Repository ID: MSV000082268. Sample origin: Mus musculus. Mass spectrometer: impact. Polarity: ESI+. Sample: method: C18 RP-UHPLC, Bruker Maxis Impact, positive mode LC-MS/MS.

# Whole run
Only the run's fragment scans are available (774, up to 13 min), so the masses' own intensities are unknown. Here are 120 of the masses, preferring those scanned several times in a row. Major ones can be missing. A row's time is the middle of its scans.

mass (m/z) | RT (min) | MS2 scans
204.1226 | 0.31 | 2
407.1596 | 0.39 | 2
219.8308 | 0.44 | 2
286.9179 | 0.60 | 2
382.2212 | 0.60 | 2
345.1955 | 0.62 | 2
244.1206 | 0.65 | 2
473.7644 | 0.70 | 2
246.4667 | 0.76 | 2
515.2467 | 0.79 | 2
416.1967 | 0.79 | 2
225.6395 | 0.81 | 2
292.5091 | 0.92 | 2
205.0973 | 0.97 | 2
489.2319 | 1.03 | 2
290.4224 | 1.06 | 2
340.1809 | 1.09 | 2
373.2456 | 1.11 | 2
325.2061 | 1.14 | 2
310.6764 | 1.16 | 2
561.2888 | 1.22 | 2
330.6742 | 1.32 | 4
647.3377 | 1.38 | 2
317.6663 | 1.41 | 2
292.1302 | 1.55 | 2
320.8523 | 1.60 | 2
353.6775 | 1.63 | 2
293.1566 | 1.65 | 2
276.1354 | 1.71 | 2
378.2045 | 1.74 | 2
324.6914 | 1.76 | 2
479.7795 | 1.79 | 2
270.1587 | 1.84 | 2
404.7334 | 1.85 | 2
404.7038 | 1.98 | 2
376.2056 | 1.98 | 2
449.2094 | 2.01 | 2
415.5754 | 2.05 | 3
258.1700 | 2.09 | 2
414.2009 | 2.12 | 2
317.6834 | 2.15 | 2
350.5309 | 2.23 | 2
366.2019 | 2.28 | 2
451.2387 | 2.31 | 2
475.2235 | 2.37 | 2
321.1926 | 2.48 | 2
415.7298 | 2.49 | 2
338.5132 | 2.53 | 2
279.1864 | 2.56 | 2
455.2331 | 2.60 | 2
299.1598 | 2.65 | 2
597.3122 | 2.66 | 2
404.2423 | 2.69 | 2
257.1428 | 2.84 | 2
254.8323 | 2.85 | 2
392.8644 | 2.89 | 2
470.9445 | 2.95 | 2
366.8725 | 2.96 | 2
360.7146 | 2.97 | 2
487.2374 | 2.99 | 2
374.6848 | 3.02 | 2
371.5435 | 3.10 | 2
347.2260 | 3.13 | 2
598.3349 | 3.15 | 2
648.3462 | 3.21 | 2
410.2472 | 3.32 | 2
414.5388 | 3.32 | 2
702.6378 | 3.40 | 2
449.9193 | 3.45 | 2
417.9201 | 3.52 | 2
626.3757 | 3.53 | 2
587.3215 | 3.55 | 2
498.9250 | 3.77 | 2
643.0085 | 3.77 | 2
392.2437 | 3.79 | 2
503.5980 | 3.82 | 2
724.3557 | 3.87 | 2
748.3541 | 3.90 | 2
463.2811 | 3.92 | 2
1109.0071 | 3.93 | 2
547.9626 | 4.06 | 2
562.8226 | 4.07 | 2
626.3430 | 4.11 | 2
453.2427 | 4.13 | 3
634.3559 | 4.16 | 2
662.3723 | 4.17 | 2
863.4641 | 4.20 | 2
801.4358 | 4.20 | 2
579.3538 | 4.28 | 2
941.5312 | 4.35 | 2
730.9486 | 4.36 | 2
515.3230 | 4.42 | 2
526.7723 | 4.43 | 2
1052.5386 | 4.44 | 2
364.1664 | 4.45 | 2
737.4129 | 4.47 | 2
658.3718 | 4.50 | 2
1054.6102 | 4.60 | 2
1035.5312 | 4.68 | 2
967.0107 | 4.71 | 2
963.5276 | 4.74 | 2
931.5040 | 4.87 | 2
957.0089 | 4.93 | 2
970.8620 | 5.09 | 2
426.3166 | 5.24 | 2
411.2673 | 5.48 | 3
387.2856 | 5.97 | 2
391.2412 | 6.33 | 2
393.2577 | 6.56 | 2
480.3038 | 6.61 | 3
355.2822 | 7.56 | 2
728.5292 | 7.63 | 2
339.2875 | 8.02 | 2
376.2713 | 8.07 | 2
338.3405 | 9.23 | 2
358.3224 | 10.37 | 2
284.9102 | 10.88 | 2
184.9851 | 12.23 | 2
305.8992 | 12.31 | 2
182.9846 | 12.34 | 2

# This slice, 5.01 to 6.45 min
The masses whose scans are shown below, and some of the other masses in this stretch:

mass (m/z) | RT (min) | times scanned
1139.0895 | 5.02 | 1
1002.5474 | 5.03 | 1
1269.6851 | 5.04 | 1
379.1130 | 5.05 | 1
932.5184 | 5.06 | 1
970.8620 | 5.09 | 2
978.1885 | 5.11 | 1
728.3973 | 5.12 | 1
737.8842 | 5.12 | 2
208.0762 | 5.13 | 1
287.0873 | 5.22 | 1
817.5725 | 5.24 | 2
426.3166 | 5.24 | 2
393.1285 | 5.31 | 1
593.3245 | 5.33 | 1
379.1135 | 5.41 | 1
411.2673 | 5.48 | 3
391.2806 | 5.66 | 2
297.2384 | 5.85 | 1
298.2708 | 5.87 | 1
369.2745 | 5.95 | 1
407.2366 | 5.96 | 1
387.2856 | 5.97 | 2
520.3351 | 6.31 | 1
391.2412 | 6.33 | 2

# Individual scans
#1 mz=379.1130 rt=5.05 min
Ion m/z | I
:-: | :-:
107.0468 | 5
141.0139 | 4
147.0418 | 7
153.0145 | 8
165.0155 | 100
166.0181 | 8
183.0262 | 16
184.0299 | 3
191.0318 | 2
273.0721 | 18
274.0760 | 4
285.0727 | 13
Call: Ion C22H19O6+, likely [M+H]+ of C22H18O6; structure open. This scan alone may not settle the call. Estimated probability 0.89.
Peaks:
m/z 107.0468 C7H7O+
m/z 147.0418 C9H7O2+
m/z 165.0155 C8H5O4+
m/z 183.0262 C8H7O5+ loss of C14H12O
m/z 273.0721 C15H13O5+ loss of C7H6O
m/z 285.0727 C16H13O5+ loss of C6H6O

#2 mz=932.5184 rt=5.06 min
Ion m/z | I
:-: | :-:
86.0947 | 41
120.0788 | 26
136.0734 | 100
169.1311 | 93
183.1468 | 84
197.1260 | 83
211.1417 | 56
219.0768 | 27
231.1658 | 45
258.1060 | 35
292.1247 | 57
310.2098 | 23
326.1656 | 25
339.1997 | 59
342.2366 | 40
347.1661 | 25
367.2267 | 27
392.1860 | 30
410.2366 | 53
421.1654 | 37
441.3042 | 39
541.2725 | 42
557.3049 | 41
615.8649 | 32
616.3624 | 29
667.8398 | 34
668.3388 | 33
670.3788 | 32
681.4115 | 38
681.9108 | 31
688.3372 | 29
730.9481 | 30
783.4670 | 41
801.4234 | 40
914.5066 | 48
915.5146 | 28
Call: Tentative composition C45H74N9O10S+. This spectrum alone may not be enough to confirm it. Estimated probability 0.51.
Peaks:
m/z 86.0947 C5H12N+
m/z 136.0734 C8H10NO+
m/z 169.1311 C9H17N2O+
m/z 183.1468 C10H19N2O+
m/z 914.5066 C45H72N9O9S+ loss of H2O

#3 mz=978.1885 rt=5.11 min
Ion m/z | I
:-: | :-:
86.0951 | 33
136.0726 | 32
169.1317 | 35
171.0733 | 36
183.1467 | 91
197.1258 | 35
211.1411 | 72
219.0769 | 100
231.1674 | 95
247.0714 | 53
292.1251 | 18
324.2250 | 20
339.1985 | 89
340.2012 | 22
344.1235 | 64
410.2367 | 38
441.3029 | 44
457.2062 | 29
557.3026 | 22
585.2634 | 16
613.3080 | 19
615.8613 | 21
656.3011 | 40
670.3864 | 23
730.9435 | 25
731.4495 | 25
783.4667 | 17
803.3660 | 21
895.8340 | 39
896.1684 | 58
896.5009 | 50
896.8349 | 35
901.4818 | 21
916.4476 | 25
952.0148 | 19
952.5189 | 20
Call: By mass alone: 86.0951 C5H12N+. Often a marker: 86.0951 (leucine or isoleucine immonium); isomers are possible.

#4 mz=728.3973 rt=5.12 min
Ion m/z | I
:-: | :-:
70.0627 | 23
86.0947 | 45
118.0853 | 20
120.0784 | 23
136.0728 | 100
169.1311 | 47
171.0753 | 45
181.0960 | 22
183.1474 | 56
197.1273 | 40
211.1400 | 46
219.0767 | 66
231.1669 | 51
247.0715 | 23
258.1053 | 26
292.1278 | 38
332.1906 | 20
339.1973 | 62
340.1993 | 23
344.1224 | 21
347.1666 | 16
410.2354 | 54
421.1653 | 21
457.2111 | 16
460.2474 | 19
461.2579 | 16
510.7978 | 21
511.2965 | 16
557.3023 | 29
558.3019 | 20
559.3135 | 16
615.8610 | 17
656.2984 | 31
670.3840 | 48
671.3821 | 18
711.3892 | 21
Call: By mass alone: 118.0853 C5H12NO2+, 86.0947 C5H12N+, 70.0627 C4H8N+. Often a marker: 86.0947 (leucine or isoleucine immonium), 70.0627 (proline immonium); isomers are possible.

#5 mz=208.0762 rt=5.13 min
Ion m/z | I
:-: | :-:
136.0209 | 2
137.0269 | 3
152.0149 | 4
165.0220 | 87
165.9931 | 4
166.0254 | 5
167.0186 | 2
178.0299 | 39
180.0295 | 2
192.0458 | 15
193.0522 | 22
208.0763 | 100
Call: Ion C11H14NOS+, likely [M+H]+ of C11H13NOS; structure open. This scan alone may not settle the call. Estimated probability 0.86.
Peaks:
m/z 152.0149 C7H6NOS+ loss of C4H8
m/z 178.0299 C9H8NOS+ loss of C2H6
m/z 192.0458 C10H10NOS+ loss of CH4
m/z 208.0763 C11H14NOS+ (precursor)

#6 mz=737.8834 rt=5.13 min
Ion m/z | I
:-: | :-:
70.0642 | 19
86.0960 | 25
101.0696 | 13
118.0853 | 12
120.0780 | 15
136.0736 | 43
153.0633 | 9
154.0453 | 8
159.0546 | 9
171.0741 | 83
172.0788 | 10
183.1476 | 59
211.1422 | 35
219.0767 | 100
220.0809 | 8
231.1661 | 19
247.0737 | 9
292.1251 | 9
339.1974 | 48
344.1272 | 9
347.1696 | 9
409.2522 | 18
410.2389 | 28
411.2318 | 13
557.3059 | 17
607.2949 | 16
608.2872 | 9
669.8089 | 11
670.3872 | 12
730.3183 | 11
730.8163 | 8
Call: By mass alone: 118.0853 C5H12NO2+, 101.0696 C4H9N2O+, 86.0960 C5H12N+, 70.0642 C4H8N+. Often a marker: 86.0960 (leucine or isoleucine immonium), 70.0642 (proline immonium); isomers are possible.

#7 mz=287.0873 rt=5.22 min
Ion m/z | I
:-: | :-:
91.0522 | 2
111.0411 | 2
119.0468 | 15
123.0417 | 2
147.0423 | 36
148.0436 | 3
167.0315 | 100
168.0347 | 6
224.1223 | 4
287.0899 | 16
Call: Tentatively Sakuranetin, COc1cc(O)c2c(c1)OC(c1ccc(O)cc1)CC2=O (C16H14O5, [M+H]+). Estimated probability 0.57.
Peaks:
m/z 119.0468 C8H7O+ loss of C8H8O4
m/z 147.0423 C9H7O2+ loss of C7H8O3
m/z 167.0315 C8H7O4+ loss of C8H8O
m/z 287.0899 C16H15O5+ (precursor)
Structure candidates for C16H14O5 [M+H]+, most likely first:
Sakuranetin, COc1cc(O)c2c(c1)OC(c1ccc(O)cc1)CC2=O 57%
none of these 43%

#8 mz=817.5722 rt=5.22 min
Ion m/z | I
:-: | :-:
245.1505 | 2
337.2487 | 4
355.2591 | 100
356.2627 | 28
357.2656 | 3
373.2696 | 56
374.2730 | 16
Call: Tentative composition C48H81O10+. Estimated probability 0.72.
Peaks:
m/z 355.2591 C24H35O2+
m/z 373.2696 C24H37O3+

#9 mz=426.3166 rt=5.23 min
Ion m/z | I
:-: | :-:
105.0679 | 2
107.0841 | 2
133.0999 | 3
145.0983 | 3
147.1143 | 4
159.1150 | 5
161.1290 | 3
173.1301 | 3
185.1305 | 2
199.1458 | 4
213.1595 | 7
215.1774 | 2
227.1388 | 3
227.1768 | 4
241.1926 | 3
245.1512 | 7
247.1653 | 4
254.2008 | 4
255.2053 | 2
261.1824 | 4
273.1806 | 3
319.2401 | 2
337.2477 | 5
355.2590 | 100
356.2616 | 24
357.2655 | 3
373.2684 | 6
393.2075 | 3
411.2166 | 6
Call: cholic acid, CC(CCC(=O)O)C1CCC2C3C(O)CC4CC(O)CCC4(C)C3CC(O)C12C or a close isomer (C24H40O5, [M+NH4]+). Estimated probability 0.98.
Peaks:
m/z 159.1150 C12H15+
m/z 213.1595 C16H21+
m/z 227.1768 C17H23+
m/z 337.2477 C24H33O+
m/z 355.2590 C24H35O2+
m/z 373.2684 C24H37O3+ loss of 2 H2O + NH3
Structure candidates for C24H40O5 [M+NH4]+, most likely first:
cholic acid, CC(CCC(=O)O)C1CCC2C3C(O)CC4CC(O)CCC4(C)C3CC(O)C12C 45%
Muricholic acid, CC(CCC(=O)O)C1CCC2C3C(O)C(O)C4CC(O)CCC4(C)C3CCC12C 10%
CC(CCC(=O)O)C1C(O)CC2C3C(O)CC4CCCCC4(C)C3CC(O)C21C 7%
CC(CCC(=O)O)C1CC(O)C2C3CCC4CC(O)CCC4(C)C3C(O)CC12C 5%
1,3,12-Trihydroxycholan-24-oic acid, CC(CCC(=O)O)C1CCC2C3CCC4CC(O)CC(O)C4(C)C3CC(O)C12C 4%
none of these 29%

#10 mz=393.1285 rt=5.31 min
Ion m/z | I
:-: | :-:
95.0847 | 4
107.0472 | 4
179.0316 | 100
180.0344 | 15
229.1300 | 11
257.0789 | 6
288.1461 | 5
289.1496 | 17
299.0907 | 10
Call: Ion C23H21O6+, likely [M+H]+ of C23H20O6; structure open. Estimated probability 0.88.
Peaks:
m/z 179.0316 C9H7O4+
m/z 257.0789 C15H13O4+ loss of C8H8O2
m/z 299.0907 C17H15O5+ loss of C6H6O
Structure candidates for C23H20O6 [M+H]+, most likely first:
COc1cc(O)c(Cc2ccccc2O)c(O)c1C(=O)C=Cc1ccc(O)cc1 7%
COc1cc(O)c(Cc2ccccc2O)c2c1C(=O)CC(c1ccc(O)cc1)O2 (in silico) 4%
Methylphelligrin B, COc1cc(O)c2c(c1Cc1ccccc1O)OC(c1ccc(O)cc1)CC2=O 4%
none of these 85%

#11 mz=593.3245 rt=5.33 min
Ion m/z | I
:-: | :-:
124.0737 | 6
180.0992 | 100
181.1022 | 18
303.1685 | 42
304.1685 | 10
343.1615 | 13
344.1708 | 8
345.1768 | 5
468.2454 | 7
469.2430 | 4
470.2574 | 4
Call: Tentatively Urobilinogen, CCC1=C(C)C(Cc2[nH]c(Cc3[nH]c(CC4NC(=O)C(C)=C4CC)c(C)c3CCC(=O)O)c(CCC(=O)O)c2C)NC1=O (C33H44N4O6, [M+H]+). Estimated probability 0.65.
Peaks:
m/z 124.0737 C7H10NO+
m/z 180.0992 C10H14NO2+
m/z 304.1685 C21H22NO+
m/z 344.1708 C22H22N3O+
Structure candidates for C33H44N4O6 [M+H]+, most likely first:
Urobilinogen, CCC1=C(C)C(Cc2[nH]c(Cc3[nH]c(CC4NC(=O)C(C)=C4CC)c(C)c3CCC(=O)O)c(CCC(=O)O)c2C)NC1=O 65%
CCC1=C(C)C(Cc2[nH]c(Cc3[nH]c(CC4NC(=O)C(CC)=C4C)c(C)c3CCC(=O)O)c(CCC(=O)O)c2C)NC1=O 6%
none of these 29%

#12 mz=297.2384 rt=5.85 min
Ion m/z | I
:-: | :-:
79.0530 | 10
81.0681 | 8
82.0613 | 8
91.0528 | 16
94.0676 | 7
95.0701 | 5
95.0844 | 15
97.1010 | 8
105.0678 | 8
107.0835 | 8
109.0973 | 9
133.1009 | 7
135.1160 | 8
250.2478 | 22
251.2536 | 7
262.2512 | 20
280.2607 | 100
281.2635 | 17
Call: By mass alone: 135.1160 C10H15+, 97.1010 C7H13+.

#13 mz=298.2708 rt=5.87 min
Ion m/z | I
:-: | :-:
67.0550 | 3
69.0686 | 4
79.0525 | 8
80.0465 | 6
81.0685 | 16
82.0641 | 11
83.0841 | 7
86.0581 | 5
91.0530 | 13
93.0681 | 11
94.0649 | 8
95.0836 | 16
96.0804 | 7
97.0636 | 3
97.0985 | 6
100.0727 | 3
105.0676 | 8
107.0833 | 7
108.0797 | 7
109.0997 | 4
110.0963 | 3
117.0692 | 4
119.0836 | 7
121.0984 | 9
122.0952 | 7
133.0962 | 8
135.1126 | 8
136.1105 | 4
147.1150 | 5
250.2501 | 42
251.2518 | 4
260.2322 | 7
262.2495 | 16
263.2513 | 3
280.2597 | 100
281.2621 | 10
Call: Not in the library, but it fragments like SPB 17:1;O2 offset by +12.0000 = +C. Ion C18H36NO2+, neutral C18H35NO2. Treat the relationship as a lead only.
Peaks:
m/z 79.0525 C6H7+
m/z 81.0685 C6H9+
m/z 82.0641 C5H8N+
m/z 83.0841 C6H11+
m/z 86.0581 C4H8NO+
m/z 91.0530 C7H7+
m/z 93.0681 C7H9+
m/z 94.0649 C6H8N+
m/z 95.0836 C7H11+
m/z 96.0804 C6H10N+
m/z 97.0636 C6H9O+
m/z 97.0985 C7H13+
m/z 105.0676 C8H9+
m/z 107.0833 C8H11+
m/z 108.0797 C7H10N+
m/z 109.0997 C8H13+ loss of C10H23NO2
m/z 110.0963 C7H12N+ loss of C11H24O2
m/z 117.0692 C9H9+
m/z 119.0836 C9H11+
m/z 121.0984 C9H13+
m/z 122.0952 C8H12N+
m/z 147.1150 C11H15+
m/z 250.2501 C17H32N+ loss of CH4O2
m/z 262.2495 C18H32N+ loss of 2 H2O
m/z 280.2597 C18H34NO+ loss of H2O

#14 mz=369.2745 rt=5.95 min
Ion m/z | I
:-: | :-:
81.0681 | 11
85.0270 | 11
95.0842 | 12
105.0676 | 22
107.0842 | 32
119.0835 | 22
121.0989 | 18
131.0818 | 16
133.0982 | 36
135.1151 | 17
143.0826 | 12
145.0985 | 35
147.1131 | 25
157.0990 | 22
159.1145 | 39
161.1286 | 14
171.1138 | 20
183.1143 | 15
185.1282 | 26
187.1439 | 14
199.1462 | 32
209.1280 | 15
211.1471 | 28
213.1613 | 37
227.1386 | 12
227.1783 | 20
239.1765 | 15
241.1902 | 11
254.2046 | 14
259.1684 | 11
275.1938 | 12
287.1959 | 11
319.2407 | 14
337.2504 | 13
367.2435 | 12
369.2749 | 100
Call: Ion formula C25H37O2+; adduct and structure open. Estimated probability 1.00.
Peaks:
m/z 81.0681 C6H9+
m/z 85.0270 C4H5O2+
m/z 95.0842 C7H11+
m/z 105.0676 C8H9+
m/z 107.0842 C8H11+
m/z 119.0835 C9H11+
m/z 121.0989 C9H13+
m/z 133.0982 C10H13+
m/z 135.1151 C10H15+
m/z 143.0826 C11H11+
m/z 145.0985 C11H13+
m/z 157.0990 C12H13+
m/z 159.1145 C12H15+
m/z 171.1138 C13H15+ loss of C12H22O2
m/z 183.1143 C14H15+ loss of C11H22O2
m/z 199.1462 C15H19+ loss of C10H18O2
m/z 209.1280 C16H17+ loss of C9H20O2
m/z 211.1471 C16H19+ loss of C9H18O2
m/z 213.1613 C16H21+ loss of C9H16O2
m/z 227.1386 C16H19O+ loss of C9H18O
m/z 227.1783 C17H23+ loss of C8H14O2
m/z 239.1765 C18H23+ loss of C7H14O2
m/z 241.1902 C18H25+ loss of C7H12O2
m/z 259.1684 C17H23O2+ loss of C8H14
m/z 287.1959 C19H27O2+ loss of C6H10
m/z 319.2407 C24H31+
m/z 337.2504 C24H33O+ loss of CH4O
m/z 369.2749 C25H37O2+ (precursor)

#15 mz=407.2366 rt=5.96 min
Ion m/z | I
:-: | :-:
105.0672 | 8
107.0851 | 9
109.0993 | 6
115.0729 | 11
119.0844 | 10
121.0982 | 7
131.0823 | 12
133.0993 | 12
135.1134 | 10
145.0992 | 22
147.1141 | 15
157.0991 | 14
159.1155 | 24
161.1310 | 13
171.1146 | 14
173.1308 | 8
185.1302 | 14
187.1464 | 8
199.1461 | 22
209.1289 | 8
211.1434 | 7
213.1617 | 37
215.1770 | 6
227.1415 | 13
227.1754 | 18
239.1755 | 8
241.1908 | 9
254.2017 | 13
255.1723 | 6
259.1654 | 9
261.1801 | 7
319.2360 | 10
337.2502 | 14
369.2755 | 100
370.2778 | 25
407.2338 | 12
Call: Precursor loses C6H12O6 to 227.1754. By mass alone: 107.0851 C8H11+.

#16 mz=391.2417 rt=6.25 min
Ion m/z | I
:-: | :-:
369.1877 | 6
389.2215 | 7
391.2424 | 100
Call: Tentative composition C21H36NaO5+. This scan alone may not settle the call.

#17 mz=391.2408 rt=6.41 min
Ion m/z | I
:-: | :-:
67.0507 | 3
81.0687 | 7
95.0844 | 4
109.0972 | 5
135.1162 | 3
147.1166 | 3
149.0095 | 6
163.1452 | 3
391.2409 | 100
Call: Tentatively the lipid MG 18:3;O (C21H36O5, [M+Na]+). Another ion of the same compound would help confirm this. Estimated probability 0.61.
Peaks:
m/z 81.0687 C6H9+
m/z 95.0844 C7H11+
m/z 135.1162 C10H15+
m/z 147.1166 C11H15+
m/z 391.2409 C21H36NaO5+ (precursor)

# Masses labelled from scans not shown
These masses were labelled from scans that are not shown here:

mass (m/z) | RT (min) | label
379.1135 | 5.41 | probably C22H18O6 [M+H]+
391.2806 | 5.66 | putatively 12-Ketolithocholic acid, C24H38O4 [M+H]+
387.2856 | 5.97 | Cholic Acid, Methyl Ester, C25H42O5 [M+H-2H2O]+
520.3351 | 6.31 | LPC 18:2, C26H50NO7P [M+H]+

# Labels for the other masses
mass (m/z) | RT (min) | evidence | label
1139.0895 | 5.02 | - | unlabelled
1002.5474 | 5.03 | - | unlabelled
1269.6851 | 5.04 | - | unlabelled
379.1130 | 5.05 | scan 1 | probably C22H18O6 [M+H]+
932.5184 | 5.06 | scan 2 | tentatively C45H74N9O10S+
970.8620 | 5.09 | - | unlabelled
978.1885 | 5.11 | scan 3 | unlabelled
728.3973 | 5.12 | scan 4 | unlabelled
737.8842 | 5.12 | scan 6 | unlabelled
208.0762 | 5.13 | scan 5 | probably C11H13NOS [M+H]+
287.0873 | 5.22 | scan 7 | tentatively Sakuranetin, C16H14O5 [M+H]+
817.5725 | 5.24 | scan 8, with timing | probably [2M+H]+ of the molecule that gives 426.3166 (cholic acid or an isomer)
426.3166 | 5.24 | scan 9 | cholic acid or an isomer, C24H40O5 [M+NH4]+
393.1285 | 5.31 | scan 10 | probably C23H20O6 [M+H]+
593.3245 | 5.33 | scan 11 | tentatively Urobilinogen, C33H44N4O6 [M+H]+
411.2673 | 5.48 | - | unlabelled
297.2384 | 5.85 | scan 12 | unlabelled
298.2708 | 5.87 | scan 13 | C18H36NO2+
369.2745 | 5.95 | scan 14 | C25H37O2+
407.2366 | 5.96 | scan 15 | unlabelled
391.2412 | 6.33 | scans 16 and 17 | tentatively MG 18:3;O, C21H36O5 [M+Na]+

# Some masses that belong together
- At 5.24 min, 2 masses probably come from one molecule, cholic acid or an isomer (C24H40O5): 426.3166 [M+NH4]+ and 817.5725 [2M+H]+.